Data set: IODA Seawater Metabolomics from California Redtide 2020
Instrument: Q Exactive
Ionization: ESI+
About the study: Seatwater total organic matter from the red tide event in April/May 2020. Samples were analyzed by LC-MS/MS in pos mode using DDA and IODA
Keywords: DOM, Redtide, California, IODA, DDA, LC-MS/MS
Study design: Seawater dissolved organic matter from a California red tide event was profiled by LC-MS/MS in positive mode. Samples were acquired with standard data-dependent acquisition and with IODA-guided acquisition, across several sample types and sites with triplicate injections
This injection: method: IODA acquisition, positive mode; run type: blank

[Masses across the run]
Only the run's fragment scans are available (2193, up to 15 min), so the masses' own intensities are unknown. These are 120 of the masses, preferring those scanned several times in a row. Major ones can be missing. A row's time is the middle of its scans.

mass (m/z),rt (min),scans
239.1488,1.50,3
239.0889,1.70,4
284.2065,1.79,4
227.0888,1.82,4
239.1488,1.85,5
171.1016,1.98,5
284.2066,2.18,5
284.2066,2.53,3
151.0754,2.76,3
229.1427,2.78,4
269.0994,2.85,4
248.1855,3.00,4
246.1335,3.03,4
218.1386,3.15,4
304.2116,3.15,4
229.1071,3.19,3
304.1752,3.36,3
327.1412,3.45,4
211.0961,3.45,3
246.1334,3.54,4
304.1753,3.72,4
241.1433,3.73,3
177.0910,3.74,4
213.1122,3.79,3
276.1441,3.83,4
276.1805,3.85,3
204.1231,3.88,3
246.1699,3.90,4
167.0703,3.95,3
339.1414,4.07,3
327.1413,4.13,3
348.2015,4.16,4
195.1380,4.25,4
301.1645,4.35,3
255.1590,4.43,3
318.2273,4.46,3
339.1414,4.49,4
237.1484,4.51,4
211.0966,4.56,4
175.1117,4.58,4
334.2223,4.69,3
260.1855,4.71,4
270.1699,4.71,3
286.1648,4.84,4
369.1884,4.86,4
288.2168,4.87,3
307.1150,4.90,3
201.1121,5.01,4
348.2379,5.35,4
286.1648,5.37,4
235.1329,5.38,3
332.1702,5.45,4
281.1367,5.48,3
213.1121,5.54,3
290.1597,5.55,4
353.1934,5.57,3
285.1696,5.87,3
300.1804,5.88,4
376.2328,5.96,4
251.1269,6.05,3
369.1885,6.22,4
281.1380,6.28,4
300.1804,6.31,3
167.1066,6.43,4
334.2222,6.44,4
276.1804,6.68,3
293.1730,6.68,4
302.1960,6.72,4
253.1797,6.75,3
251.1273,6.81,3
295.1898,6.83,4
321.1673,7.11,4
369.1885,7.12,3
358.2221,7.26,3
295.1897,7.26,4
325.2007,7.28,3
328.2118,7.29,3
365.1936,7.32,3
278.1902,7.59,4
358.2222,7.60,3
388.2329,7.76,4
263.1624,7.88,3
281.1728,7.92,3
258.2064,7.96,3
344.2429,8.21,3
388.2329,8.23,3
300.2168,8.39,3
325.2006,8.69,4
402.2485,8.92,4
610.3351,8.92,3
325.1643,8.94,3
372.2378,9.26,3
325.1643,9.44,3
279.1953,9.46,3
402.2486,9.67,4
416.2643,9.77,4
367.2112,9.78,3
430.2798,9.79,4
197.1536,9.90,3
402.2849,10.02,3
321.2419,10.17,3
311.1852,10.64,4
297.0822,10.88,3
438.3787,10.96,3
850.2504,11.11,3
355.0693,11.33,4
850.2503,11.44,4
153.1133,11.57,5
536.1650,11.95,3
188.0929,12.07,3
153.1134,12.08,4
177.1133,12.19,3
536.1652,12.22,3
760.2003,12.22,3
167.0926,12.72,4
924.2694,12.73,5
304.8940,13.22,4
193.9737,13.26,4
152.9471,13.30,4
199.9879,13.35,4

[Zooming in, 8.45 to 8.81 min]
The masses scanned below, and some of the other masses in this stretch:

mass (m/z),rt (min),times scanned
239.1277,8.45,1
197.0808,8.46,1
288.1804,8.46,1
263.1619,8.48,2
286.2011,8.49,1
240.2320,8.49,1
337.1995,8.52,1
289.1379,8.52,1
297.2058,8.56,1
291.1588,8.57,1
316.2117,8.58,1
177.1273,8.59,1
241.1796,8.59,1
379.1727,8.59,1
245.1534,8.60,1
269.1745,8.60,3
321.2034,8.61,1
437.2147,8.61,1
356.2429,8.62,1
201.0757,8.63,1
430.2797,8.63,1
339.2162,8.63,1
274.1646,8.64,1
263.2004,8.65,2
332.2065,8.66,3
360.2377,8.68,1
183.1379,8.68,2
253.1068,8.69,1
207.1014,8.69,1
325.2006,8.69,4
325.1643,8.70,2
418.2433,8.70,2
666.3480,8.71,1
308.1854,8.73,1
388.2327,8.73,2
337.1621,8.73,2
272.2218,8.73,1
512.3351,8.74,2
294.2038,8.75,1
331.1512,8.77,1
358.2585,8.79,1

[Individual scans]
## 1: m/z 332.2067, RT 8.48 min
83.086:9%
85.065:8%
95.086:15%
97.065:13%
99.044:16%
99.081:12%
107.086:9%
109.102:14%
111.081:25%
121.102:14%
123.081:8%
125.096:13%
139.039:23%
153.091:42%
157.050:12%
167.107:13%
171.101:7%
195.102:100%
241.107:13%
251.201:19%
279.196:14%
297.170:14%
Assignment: C16H30NO6+; most likely C16H26O6 as [M+NH4]+. No structure assigned. Confidence 0.91.
Assigned peaks: 83.086 C6H11+; 85.065 C5H9O+; 95.086 C7H11+; 97.065 C6H9O+; 99.044 C5H7O2+; 99.081 C6H11O+; 107.086 C8H11+; 109.102 C8H13+; 111.081 C7H11O+; 125.096 C8H13O+; 139.039 C7H7O3+; 153.091 C9H13O2+; 157.050 C7H9O4+; 167.107 C10H15O2+; 297.170 C16H25O5+

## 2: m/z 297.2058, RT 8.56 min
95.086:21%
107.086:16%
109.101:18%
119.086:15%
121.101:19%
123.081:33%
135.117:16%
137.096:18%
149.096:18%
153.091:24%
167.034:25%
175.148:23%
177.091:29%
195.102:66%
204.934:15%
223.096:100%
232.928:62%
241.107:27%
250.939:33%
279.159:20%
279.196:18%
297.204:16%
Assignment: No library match. No formula scored well. Precursor loses H2O to 279.196. Small ions: 135.117 C10H15+, 119.086 C9H11+, 109.101 C8H13+, 107.086 C8H11+, 95.086 C7H11+.

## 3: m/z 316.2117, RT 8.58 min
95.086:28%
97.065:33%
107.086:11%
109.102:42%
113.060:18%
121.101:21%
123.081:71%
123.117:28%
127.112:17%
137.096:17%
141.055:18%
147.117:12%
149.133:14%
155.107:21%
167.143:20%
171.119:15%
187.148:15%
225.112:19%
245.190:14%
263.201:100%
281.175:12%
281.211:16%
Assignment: C16H30NO5+; most likely C16H26O5 as [M+NH4]+. No structure assigned. Confidence 0.92.
Assigned peaks: 95.086 C7H11+; 97.065 C6H9O+; 107.086 C8H11+; 109.102 C8H13+; 113.060 C6H9O2+; 123.117 C9H15+; 127.112 C8H15O+; 141.055 C7H9O3+; 147.117 C11H15+; 149.133 C11H17+; 155.107 C9H15O2+; 167.143 C11H19O+; 187.148 C14H19+; 281.175 C16H25O4+

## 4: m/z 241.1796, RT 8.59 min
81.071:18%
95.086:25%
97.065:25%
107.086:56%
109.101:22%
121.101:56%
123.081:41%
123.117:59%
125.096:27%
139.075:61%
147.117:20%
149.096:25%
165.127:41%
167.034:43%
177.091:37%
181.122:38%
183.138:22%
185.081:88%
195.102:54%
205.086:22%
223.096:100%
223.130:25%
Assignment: C14H25O3+; most likely C14H24O3 as [M+H]+. No structure assigned. Confidence 0.78.
Assigned peaks: 81.071 C6H9+; 95.086 C7H11+; 97.065 C6H9O+; 107.086 C8H11+; 109.101 C8H13+; 123.117 C9H15+; 125.096 C8H13O+; 139.075 C8H11O2+; 147.117 C11H15+; 165.127 C11H17O+; 181.122 C11H17O2+; 183.138 C11H19O2+

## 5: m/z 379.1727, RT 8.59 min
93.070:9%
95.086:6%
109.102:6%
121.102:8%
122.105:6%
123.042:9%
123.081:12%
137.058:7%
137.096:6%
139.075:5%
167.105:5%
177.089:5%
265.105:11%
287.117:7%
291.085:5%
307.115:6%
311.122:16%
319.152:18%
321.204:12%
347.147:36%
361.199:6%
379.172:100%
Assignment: Ion formula probably C18H28NaO7+. Confidence 0.54.
Assigned peaks: 93.070 C7H9+; 95.086 C7H11+; 109.102 C8H13+; 123.042 C5H8NaO2+; 137.058 C6H10NaO2+; 139.075 C8H11O2+; 167.105 C8H16NaO2+; 177.089 C9H14NaO2+; 265.105 C12H18NaO5+; 291.085 C13H16NaO6+; 307.115 C14H20NaO6+; 319.152 C16H24NaO5+; 347.147 C17H24NaO6+; 379.172 C18H28NaO7+ precursor

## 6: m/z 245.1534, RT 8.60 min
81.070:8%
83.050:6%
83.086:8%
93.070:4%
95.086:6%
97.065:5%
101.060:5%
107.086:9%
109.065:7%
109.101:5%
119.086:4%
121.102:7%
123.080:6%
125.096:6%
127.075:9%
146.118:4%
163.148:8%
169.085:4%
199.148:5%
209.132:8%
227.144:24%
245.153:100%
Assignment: The ion is best explained as C16H21O2+.
Assigned peaks: 81.070 C6H9+; 83.050 C5H7O+; 83.086 C6H11+; 93.070 C7H9+; 95.086 C7H11+; 97.065 C6H9O+; 101.060 C5H9O2+; 107.086 C8H11+; 109.065 C7H9O+; 109.101 C8H13+; 119.086 C9H11+; 125.096 C8H13O+; 127.075 C7H11O2+; 163.148 C12H19+; 199.148 C15H19+; 209.132 C16H17+; 227.144 C16H19O+; 245.153 C16H21O2+ precursor

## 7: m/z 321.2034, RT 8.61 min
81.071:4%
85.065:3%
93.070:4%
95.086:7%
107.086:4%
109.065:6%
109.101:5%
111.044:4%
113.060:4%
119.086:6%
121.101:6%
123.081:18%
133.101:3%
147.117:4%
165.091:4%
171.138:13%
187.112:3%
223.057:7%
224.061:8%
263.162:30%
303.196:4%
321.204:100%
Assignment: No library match. Candidate ion formulas, none certain: C17H30NaO4+ 0.13. Small ions: 119.086 C9H11+, 109.101 C8H13+, 107.086 C8H11+, 95.086 C7H11+, 93.070 C7H9+, 85.065 C5H9O+, 81.071 C6H9+.

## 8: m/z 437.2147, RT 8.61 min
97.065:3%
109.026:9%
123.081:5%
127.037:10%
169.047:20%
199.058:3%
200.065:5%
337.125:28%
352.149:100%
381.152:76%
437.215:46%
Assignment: Ion formula probably C21H34NaO8+. Confidence 0.61.
Assigned peaks: 109.026 C4H6NaO2+; 127.037 C4H8NaO3+; 169.047 C6H10NaO4+; 337.125 C15H22NaO7+; 352.149 C16H25NaO7+•; 381.152 C17H26NaO8+; 437.215 C21H34NaO8+ precursor

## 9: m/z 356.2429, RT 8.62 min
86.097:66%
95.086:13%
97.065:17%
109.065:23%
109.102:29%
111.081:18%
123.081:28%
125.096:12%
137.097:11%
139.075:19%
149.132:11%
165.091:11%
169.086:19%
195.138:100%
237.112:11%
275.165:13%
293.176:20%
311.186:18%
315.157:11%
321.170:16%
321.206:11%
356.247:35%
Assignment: Composition C19H34NO5+; not identified further. Confidence 0.98.
Assigned peaks: 95.086 C7H11+; 97.065 C6H9O+; 109.065 C7H9O+; 109.102 C8H13+; 111.081 C7H11O+; 125.096 C8H13O+; 139.075 C8H11O2+; 149.132 C11H17+; 165.091 C10H13O2+; 169.086 C9H13O3+; 195.138 C12H19O2+; 275.165 C17H23O3+; 293.176 C17H25O4+; 311.186 C17H27O5+; 321.206 C19H29O4+; 356.247 C19H34NO5+ precursor

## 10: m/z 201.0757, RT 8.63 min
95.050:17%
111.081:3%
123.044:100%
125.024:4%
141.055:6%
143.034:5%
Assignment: Composition C9H13O5+; not identified further. Confidence 0.99.
Assigned peaks: 95.050 C6H7O+; 123.044 C7H7O2+; 141.055 C7H9O3+; 143.034 C6H7O4+

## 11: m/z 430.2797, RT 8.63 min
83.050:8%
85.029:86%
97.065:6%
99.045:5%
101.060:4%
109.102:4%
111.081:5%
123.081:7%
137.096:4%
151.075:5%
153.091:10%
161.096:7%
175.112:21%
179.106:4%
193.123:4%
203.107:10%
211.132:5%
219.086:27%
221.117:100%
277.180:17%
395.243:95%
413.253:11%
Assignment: Composition C22H40NO7+; not identified further. Confidence 0.91.
Assigned peaks: 83.050 C5H7O+; 85.029 C4H5O2+; 97.065 C6H9O+; 99.045 C5H7O2+; 101.060 C5H9O2+; 109.102 C8H13+; 111.081 C7H11O+; 151.075 C9H11O2+; 153.091 C9H13O2+; 161.096 C11H13O+; 175.112 C12H15O+; 179.106 C11H15O2+; 193.123 C12H17O2+; 203.107 C13H15O2+; 211.132 C12H19O3+; 219.086 C9H15O6+; 221.117 C13H17O3+; 395.243 C22H35O6+; 413.253 C22H37O7+

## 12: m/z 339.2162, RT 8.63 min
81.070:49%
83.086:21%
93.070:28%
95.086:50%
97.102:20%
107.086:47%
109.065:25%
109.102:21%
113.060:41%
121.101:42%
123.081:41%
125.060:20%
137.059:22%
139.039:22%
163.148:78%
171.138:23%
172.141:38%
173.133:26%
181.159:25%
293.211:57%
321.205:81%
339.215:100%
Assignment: Composition C19H31O5+; not identified further. Confidence 1.00.
Assigned peaks: 81.070 C6H9+; 83.086 C6H11+; 93.070 C7H9+; 95.086 C7H11+; 97.102 C7H13+; 107.086 C8H11+; 109.065 C7H9O+; 109.102 C8H13+; 113.060 C6H9O2+; 125.060 C7H9O2+; 137.059 C8H9O2+; 139.039 C7H7O3+; 163.148 C12H19+; 171.138 C10H19O2+; 173.133 C13H17+; 181.159 C12H21O+; 293.211 C18H29O3+; 321.205 C19H29O4+; 339.215 C19H31O5+ precursor

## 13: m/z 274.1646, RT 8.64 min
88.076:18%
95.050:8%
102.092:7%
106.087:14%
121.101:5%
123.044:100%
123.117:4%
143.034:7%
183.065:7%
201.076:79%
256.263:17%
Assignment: Ion formula probably C13H24NO5+. Confidence 0.65.
Assigned peaks: 95.050 C6H7O+; 123.044 C7H7O2+; 123.117 C9H15+; 143.034 C6H7O4+; 201.076 C9H13O5+

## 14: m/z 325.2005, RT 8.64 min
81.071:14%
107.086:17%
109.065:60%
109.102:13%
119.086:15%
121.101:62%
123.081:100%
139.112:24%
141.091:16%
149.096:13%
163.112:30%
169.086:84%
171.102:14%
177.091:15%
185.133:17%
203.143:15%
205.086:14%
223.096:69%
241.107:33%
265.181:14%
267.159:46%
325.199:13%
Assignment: Composition C18H29O5+; not identified further. Confidence 0.99.
Assigned peaks: 81.071 C6H9+; 107.086 C8H11+; 109.065 C7H9O+; 109.102 C8H13+; 119.086 C9H11+; 139.112 C9H15O+; 141.091 C8H13O2+; 149.096 C10H13O+; 163.112 C11H15O+; 169.086 C9H13O3+; 171.102 C9H15O3+; 177.091 C11H13O2+; 203.143 C14H19O+; 223.096 C12H15O4+; 241.107 C12H17O5+; 265.181 C16H25O3+; 267.159 C15H23O4+; 325.199 C18H29O5+ precursor

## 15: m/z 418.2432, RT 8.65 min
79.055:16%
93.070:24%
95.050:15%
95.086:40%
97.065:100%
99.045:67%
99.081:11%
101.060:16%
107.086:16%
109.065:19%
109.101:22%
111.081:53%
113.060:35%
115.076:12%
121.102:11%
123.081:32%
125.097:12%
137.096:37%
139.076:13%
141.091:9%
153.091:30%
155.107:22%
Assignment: C20H36NO8+; most likely C20H32O8 as [M+NH4]+. No structure assigned. Confidence 0.86.
Assigned peaks: 79.055 C6H7+; 93.070 C7H9+; 95.050 C6H7O+; 95.086 C7H11+; 97.065 C6H9O+; 99.045 C5H7O2+; 99.081 C6H11O+; 101.060 C5H9O2+; 107.086 C8H11+; 109.065 C7H9O+; 109.101 C8H13+; 111.081 C7H11O+; 113.060 C6H9O2+; 115.076 C6H11O2+; 125.097 C8H13O+; 139.076 C8H11O2+; 141.091 C8H13O2+; 153.091 C9H13O2+; 155.107 C9H15O2+

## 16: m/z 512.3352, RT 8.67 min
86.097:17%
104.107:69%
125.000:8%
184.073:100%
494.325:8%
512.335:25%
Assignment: Tentatively the lipid LPC 16:0;O (C24H50NO8P, [M+H]+). Confidence 0.99.
Assigned peaks: 86.097 C5H12N+; 104.107 C5H14NO+; 125.000 C2H6O4P+; 184.073 C5H15NO4P+; 494.325 C24H49NO7P+; 512.335 C24H51NO8P+ precursor

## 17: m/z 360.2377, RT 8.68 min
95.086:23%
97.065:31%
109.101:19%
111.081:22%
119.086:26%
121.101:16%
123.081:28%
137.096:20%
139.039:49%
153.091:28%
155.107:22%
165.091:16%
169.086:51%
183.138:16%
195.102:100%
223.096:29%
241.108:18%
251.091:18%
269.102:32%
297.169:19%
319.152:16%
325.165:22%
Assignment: Ion formula probably C18H34NO6+. Confidence 0.78.
Assigned peaks: 95.086 C7H11+; 97.065 C6H9O+; 109.101 C8H13+; 111.081 C7H11O+; 119.086 C9H11+; 139.039 C7H7O3+; 153.091 C9H13O2+; 155.107 C9H15O2+; 165.091 C10H13O2+; 169.086 C9H13O3+; 183.138 C11H19O2+; 195.102 C11H15O3+; 297.169 C16H25O5+

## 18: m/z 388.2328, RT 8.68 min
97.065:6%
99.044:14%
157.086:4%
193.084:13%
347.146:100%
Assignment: Ion formula probably C19H34NO7+. Much of the strong signal is not assigned to this ion.

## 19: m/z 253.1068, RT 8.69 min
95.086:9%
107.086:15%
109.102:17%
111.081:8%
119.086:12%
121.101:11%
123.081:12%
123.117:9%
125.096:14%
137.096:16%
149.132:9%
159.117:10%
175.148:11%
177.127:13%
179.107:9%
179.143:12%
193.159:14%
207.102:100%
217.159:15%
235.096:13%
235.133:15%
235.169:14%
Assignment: C13H17O5+; most likely C13H16O5 as [M+H]+. No structure assigned. Confidence 0.96.
Assigned peaks: 95.086 C7H11+; 107.086 C8H11+; 109.102 C8H13+; 111.081 C7H11O+; 119.086 C9H11+; 123.117 C9H15+; 125.096 C8H13O+; 179.107 C11H15O2+; 207.102 C12H15O3+; 235.096 C13H15O4+

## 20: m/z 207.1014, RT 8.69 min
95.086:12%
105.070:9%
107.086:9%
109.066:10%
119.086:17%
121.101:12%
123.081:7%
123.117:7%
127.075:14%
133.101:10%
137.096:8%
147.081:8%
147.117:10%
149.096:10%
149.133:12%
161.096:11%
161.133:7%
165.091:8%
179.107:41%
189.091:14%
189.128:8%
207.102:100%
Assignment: Composition C12H15O3+; not identified further. Confidence 1.00.
Assigned peaks: 95.086 C7H11+; 105.070 C8H9+; 107.086 C8H11+; 109.066 C7H9O+; 119.086 C9H11+; 123.117 C9H15+; 127.075 C7H11O2+; 133.101 C10H13+; 147.081 C10H11O+; 149.096 C10H13O+; 161.096 C11H13O+; 165.091 C10H13O2+; 179.107 C11H15O2+; 189.091 C12H13O2+; 207.102 C12H15O3+ precursor

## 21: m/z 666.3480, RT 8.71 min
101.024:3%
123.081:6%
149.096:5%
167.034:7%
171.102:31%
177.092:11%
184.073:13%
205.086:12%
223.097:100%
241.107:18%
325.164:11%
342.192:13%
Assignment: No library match. Candidate ion formulas, none certain: C34H52NO12+ 0.16.

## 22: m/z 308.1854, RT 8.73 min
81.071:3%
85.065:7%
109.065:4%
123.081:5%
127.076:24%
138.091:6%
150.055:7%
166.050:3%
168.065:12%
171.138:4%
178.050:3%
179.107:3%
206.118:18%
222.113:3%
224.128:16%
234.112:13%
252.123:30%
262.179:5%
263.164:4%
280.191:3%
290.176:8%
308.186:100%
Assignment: C17H26NO4+; most likely C17H25NO4 as [M+H]+. No structure assigned. Confidence 0.94.
Assigned peaks: 81.071 C6H9+; 85.065 C5H9O+; 109.065 C7H9O+; 127.076 C7H11O2+; 138.091 C8H12NO+; 150.055 C8H8NO2+; 166.050 C8H8NO3+; 168.065 C8H10NO3+; 171.138 C10H19O2+; 178.050 C9H8NO3+; 179.107 C11H15O2+; 206.118 C12H16NO2+; 222.113 C12H16NO3+; 224.128 C12H18NO3+; 234.112 C13H16NO3+; 252.123 C13H18NO4+; 263.164 C16H23O3+; 280.191 C16H26NO3+; 290.176 C17H24NO3+; 308.186 C17H26NO4+ precursor

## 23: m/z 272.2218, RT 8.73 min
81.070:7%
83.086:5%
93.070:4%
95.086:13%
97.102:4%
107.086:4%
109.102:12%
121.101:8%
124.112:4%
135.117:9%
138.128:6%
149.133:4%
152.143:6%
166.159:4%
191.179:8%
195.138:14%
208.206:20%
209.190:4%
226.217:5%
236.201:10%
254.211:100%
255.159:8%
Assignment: C15H30NO3+; most likely C15H29NO3 as [M+H]+. No structure assigned. Confidence 0.98.
Structure candidates for C15H29NO3 [M+H]+, most likely first: 15-amino-15-oxopentadecanoic acid, NC(=O)CCCCCCCCCCCCCC(=O)O (in silico), p=16%; something else, p=84%
Assigned peaks: 81.070 C6H9+; 83.086 C6H11+; 95.086 C7H11+; 107.086 C8H11+; 109.102 C8H13+; 135.117 C10H15+; 138.128 C9H16N+; 152.143 C10H18N+; 166.159 C11H20N+; 191.179 C14H23+; 195.138 C12H19O2+; 208.206 C14H26N+; 226.217 C14H28NO+; 236.201 C15H26NO+; 254.211 C15H28NO2+

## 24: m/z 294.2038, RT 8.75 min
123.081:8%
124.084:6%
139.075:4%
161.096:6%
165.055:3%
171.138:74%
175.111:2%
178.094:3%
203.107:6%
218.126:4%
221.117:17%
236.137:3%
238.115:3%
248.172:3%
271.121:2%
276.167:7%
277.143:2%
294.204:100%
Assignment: Comes out with scan 23, and the two masses fit one molecule, C15H29NO3, as [M+H]+ there and [M+Na]+ here. So this ion is probably C15H29NNaO3+.
Assigned peaks: 139.075 C8H11O2+; 161.096 C11H13O+; 171.138 C10H19O2+; 294.204 C15H29NNaO3+ precursor

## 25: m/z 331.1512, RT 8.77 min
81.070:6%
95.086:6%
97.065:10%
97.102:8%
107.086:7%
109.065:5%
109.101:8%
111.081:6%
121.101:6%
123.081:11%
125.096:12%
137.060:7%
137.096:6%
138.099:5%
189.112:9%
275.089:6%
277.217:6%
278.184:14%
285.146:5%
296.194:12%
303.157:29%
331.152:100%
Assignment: C17H24NaO5+; most likely C17H24O5 as [M+Na]+. No structure assigned. Confidence 0.83.
Assigned peaks: 81.070 C6H9+; 95.086 C7H11+; 97.065 C6H9O+; 97.102 C7H13+; 107.086 C8H11+; 109.065 C7H9O+; 109.101 C8H13+; 111.081 C7H11O+; 125.096 C8H13O+; 137.060 C8H9O2+; 189.112 C9H17O4+; 275.089 C13H16NaO5+; 285.146 C16H22NaO3+; 303.157 C16H24NaO4+; 331.152 C17H24NaO5+ precursor

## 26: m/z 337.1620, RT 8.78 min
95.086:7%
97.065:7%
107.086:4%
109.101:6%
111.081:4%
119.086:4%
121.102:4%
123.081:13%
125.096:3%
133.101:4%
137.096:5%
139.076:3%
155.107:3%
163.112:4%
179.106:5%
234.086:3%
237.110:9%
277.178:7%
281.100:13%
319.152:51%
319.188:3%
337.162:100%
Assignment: C16H26NaO6+; most likely C16H26O6 as [M+Na]+. No structure assigned. Confidence 0.94.
Assigned peaks: 95.086 C7H11+; 97.065 C6H9O+; 107.086 C8H11+; 109.101 C8H13+; 111.081 C7H11O+; 119.086 C9H11+; 125.096 C8H13O+; 133.101 C10H13+; 139.076 C8H11O2+; 155.107 C9H15O2+; 163.112 C11H15O+; 179.106 C11H15O2+; 237.110 C11H18NaO4+; 281.100 C12H18NaO6+; 319.152 C16H24NaO5+; 337.162 C16H26NaO6+ precursor

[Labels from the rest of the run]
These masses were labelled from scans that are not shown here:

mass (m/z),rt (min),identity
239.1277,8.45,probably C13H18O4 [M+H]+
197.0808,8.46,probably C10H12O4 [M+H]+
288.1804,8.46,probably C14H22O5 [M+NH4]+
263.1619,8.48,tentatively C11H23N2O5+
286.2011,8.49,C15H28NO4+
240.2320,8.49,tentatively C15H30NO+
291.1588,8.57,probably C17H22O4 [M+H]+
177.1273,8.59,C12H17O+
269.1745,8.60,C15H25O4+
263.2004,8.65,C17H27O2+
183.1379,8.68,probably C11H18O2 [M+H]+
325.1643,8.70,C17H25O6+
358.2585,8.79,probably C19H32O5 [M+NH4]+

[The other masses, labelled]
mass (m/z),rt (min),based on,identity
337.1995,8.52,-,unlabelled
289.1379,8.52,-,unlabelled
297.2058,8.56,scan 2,unlabelled
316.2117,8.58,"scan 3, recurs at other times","probably C16H26O5 [M+NH4]+ (perhaps background, or a peak's tail)"
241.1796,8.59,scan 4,probably C14H24O3 [M+H]+
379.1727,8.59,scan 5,tentatively C18H28NaO7+
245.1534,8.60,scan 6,C16H21O2+
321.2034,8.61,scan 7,unlabelled
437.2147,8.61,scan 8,tentatively C21H34NaO8+
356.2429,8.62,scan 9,C19H34NO5+
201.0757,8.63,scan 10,C9H13O5+
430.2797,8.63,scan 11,C22H40NO7+
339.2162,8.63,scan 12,C19H31O5+
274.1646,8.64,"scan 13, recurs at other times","tentatively C13H24NO5+ (perhaps background, or a peak's tail)"
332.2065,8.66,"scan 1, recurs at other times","probably C16H26O6 [M+NH4]+ (perhaps background, or a peak's tail)"
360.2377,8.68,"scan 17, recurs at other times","tentatively C18H34NO6+ (perhaps background, or a peak's tail)"
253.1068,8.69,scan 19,probably C13H16O5 [M+H]+
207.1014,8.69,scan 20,C12H15O3+
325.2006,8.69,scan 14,C18H29O5+
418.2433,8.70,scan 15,probably C20H32O8 [M+NH4]+
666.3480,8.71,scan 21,unlabelled
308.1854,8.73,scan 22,probably C17H25NO4 [M+H]+
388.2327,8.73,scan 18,tentatively C19H34NO7+ (the spectrum may be mixed)
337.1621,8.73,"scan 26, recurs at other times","probably C16H26O6 [M+Na]+ (perhaps background, or a peak's tail)"
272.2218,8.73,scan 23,probably C15H29NO3 [M+H]+
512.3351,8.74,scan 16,"tentatively LPC 16:0;O, C24H50NO8P [M+H]+"
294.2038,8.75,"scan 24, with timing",probably [M+Na]+ of the molecule that gives 272.2218 (C15H29NO3)
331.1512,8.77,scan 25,probably C17H24O5 [M+Na]+

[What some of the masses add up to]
- At 8.73 min, 2 masses probably come from one molecule, C15H29NO3: 272.2218 [M+H]+ and 294.2038 [M+Na]+.